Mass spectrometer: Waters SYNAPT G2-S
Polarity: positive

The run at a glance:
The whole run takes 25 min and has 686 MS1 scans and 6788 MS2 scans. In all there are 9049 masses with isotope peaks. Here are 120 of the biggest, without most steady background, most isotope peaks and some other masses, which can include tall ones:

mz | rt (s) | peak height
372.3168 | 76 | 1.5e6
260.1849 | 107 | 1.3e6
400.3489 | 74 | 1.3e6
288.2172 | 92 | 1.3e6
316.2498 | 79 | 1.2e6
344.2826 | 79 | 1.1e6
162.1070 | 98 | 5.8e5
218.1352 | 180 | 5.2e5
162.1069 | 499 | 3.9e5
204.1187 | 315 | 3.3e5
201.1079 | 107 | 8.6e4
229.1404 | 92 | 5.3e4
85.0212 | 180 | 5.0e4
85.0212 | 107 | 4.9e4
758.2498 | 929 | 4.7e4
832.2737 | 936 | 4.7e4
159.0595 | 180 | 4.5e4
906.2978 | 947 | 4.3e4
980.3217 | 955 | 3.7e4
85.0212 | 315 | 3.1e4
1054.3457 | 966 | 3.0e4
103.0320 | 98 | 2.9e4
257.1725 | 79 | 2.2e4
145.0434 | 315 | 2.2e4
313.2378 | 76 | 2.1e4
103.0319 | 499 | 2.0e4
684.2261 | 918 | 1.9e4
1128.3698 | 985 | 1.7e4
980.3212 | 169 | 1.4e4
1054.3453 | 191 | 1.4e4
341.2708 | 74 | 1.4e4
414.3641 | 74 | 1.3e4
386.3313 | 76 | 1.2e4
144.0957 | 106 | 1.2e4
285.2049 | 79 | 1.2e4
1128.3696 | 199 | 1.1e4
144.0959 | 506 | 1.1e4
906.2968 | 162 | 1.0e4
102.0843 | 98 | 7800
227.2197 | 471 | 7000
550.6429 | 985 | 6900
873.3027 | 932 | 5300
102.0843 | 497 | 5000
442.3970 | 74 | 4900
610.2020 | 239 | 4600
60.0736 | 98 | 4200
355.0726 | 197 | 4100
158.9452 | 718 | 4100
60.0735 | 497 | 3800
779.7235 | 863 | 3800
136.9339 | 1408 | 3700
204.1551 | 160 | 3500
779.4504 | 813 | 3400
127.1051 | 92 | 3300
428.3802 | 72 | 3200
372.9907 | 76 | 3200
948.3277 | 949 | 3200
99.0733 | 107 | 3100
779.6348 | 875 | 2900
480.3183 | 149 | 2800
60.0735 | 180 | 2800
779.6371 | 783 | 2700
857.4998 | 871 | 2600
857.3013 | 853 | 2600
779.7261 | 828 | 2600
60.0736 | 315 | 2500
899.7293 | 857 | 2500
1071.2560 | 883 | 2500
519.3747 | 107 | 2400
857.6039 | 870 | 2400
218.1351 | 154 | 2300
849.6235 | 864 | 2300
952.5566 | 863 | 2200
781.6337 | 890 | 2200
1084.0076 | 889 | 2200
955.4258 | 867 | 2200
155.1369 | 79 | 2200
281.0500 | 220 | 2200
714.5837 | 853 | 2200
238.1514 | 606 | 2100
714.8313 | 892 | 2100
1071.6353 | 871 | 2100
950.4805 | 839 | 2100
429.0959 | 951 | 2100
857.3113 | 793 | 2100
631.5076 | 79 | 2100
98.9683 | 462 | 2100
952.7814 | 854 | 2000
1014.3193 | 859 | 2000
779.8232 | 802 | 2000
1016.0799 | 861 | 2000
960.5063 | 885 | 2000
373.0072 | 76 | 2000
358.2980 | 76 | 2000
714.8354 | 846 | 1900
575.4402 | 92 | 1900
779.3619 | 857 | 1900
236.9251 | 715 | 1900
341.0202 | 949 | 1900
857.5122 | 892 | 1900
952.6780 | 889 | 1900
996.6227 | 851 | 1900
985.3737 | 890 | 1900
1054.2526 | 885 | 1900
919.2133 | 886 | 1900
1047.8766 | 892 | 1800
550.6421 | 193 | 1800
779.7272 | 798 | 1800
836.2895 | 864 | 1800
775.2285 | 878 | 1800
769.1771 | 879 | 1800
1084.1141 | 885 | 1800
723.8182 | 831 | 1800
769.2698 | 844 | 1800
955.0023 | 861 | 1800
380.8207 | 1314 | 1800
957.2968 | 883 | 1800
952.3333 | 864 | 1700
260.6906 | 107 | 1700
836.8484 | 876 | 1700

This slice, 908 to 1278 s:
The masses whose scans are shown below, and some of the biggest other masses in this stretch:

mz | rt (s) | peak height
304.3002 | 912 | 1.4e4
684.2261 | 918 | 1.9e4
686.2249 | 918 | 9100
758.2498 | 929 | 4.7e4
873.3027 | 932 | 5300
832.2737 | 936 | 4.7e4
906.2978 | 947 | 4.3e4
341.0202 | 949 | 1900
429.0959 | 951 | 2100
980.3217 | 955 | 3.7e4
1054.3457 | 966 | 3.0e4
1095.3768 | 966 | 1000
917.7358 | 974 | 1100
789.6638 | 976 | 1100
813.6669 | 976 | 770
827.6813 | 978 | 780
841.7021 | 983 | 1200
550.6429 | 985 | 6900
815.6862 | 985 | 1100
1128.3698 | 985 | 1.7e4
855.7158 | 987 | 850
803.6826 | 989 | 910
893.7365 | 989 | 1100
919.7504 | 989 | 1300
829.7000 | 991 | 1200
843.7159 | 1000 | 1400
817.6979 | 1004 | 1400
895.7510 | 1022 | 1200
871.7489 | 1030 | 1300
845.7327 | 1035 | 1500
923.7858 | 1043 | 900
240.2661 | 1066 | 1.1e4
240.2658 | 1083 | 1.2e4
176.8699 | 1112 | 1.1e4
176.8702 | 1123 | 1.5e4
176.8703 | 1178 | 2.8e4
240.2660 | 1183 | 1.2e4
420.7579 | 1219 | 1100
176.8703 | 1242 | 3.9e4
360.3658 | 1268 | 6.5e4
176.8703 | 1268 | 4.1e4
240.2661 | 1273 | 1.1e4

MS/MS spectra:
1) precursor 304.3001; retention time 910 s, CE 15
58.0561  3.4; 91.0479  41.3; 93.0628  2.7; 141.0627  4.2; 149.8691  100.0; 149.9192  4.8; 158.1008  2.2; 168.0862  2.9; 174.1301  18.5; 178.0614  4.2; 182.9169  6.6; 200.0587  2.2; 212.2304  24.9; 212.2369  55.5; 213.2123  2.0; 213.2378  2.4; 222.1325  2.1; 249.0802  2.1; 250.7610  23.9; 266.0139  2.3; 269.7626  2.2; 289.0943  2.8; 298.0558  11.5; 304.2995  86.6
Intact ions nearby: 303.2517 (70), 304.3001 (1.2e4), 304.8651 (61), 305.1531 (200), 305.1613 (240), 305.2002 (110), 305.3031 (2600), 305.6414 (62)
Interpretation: Ion formula C21H38N+; adduct and structure open. A better scan would help confirm this. Much of the strong signal is not assigned to this ion.

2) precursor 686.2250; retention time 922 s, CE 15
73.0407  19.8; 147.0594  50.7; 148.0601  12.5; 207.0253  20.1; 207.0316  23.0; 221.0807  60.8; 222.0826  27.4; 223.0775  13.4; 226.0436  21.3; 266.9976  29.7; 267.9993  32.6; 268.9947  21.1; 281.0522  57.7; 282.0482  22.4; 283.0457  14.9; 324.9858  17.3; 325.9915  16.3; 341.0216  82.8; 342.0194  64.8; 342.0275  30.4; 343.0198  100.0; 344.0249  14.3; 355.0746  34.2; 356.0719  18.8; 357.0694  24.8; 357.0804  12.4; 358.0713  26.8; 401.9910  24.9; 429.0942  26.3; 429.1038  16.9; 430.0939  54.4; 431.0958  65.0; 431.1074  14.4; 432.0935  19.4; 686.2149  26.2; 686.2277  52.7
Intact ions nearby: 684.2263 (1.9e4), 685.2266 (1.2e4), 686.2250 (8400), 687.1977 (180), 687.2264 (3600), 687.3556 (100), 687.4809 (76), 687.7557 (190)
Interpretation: Formula: undetermined. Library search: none.

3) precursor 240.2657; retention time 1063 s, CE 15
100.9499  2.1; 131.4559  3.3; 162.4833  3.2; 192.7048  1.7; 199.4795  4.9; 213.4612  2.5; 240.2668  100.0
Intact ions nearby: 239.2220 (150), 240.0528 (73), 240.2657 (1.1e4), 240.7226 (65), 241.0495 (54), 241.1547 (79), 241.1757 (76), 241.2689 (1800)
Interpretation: Ion formula C16H34N+; adduct and structure open. May be an in-source fragment.

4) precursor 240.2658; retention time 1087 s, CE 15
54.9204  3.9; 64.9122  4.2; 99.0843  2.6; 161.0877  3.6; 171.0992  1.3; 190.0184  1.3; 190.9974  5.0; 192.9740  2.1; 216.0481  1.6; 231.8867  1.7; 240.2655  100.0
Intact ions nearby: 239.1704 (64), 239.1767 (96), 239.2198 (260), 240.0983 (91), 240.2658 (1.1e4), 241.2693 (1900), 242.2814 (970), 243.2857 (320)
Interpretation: Ion formula C16H34N+; adduct and structure open. May be an in-source fragment.

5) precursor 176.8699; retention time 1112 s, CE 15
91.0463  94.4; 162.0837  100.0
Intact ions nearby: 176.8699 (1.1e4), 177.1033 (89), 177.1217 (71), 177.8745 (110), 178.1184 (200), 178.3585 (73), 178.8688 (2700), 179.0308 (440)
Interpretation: Reads as inorganic or metal-containing ion. A better scan would help confirm this.

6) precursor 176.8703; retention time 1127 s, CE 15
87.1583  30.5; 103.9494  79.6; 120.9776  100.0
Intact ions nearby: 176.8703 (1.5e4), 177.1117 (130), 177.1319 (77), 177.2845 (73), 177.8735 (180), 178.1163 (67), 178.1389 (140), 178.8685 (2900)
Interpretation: Reads as inorganic or metal-containing ion. A better scan would help confirm this.

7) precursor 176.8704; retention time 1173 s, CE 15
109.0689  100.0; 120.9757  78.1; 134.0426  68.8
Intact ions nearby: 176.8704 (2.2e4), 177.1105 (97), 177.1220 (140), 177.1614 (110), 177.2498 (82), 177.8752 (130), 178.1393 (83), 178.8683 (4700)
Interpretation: Reads as inorganic or metal-containing ion. A better scan would help confirm this.

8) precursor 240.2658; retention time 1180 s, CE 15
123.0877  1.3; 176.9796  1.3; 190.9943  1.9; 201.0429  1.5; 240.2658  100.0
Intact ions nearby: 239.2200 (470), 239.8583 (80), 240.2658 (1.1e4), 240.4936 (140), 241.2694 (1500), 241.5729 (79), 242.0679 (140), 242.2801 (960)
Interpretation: Ion formula C16H34N+; adduct and structure open. May be an in-source fragment.

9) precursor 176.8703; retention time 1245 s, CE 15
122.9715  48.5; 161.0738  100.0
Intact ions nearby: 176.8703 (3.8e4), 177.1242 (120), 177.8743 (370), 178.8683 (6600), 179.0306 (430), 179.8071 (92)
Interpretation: Reads as inorganic or metal-containing ion. A better scan would help confirm this.

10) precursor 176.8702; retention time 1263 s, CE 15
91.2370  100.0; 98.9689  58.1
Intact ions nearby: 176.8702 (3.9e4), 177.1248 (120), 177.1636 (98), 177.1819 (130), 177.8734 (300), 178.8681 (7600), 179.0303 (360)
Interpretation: Reads as inorganic or metal-containing ion. A better scan would help confirm this.

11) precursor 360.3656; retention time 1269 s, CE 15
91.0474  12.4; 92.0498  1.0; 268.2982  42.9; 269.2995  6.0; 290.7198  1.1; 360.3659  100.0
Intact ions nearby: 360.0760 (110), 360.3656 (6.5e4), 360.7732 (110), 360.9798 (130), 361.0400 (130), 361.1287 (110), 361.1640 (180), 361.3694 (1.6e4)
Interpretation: Formula candidates: C25H46N+, score 0.20. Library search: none.

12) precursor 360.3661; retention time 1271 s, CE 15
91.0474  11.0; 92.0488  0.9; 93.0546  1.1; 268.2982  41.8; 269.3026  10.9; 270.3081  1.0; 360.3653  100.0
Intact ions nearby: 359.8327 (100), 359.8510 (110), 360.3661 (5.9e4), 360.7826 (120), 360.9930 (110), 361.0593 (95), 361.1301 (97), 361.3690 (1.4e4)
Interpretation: Likely Cetalkonium, CCCCCCCCCCCCCCCC[N+](C)(C)Cc1ccccc1 or a close isomer (C25H46N, [M]+). Likely class: Benzene and substituted derivatives. A better scan would help confirm this.
Peaks: 360.3653 C25H46N+ precursor; 268.2982 C18H38N+ (C7H8 lost)

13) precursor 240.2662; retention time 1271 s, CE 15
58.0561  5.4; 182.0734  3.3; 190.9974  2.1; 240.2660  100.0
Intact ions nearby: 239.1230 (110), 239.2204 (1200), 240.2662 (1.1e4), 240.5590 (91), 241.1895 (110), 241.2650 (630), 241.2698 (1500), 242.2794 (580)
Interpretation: Ion formula C16H34N+; adduct and structure open. May be an in-source fragment.

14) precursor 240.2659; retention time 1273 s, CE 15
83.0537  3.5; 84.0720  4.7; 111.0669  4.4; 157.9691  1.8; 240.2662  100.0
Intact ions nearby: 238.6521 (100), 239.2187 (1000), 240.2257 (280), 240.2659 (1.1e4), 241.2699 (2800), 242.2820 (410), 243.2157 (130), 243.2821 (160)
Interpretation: Ion formula C16H34N+; adduct and structure open. May be an in-source fragment.

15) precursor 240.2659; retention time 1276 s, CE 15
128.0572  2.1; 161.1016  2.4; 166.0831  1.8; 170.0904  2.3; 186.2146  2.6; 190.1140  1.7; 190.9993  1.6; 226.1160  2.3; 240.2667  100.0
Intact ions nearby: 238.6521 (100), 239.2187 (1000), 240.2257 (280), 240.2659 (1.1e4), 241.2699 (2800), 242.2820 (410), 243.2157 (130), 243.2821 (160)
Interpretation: Ion formula C16H34N+; adduct and structure open. May be an in-source fragment.

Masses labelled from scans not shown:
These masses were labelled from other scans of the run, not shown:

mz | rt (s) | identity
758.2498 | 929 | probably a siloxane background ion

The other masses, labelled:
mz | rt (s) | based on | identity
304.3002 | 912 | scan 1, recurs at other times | probably C21H38N+ (the spectrum may be mixed) (perhaps background, or a peak's tail)
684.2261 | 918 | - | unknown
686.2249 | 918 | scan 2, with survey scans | probably an isotope peak of 684.2261
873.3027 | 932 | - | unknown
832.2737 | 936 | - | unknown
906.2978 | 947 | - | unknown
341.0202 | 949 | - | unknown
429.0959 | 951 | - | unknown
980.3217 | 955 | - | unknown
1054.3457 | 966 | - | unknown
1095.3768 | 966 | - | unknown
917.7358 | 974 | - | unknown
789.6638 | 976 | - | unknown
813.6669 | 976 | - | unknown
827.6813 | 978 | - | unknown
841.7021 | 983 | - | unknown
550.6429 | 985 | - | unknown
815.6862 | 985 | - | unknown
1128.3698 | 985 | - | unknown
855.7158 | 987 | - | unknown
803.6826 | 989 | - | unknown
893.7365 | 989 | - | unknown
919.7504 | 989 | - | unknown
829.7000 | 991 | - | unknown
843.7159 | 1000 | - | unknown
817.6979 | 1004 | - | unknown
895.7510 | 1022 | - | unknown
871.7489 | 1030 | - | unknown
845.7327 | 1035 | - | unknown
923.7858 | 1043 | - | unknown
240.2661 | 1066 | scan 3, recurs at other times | probably C16H34N+ (perhaps background, or a peak's tail)
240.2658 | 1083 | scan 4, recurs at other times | probably C16H34N+ (perhaps background, or a peak's tail)
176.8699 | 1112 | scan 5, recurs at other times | probably an inorganic or metal-containing ion (perhaps background, or a peak's tail)
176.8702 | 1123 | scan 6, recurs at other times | probably an inorganic or metal-containing ion (perhaps background, or a peak's tail)
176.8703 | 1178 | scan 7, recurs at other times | probably an inorganic or metal-containing ion (perhaps background, or a peak's tail)
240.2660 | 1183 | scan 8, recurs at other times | probably C16H34N+ (perhaps background, or a peak's tail)
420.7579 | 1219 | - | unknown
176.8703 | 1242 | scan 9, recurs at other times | probably an inorganic or metal-containing ion (perhaps background, or a peak's tail)
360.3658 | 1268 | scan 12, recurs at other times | likely Cetalkonium or an isomer, C25H46N [M]+, usually a lab contaminant (perhaps background, or a peak's tail)
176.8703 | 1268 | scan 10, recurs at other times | probably an inorganic or metal-containing ion (perhaps background, or a peak's tail)
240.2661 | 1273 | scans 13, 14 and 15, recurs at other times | probably C16H34N+ (perhaps background, or a peak's tail)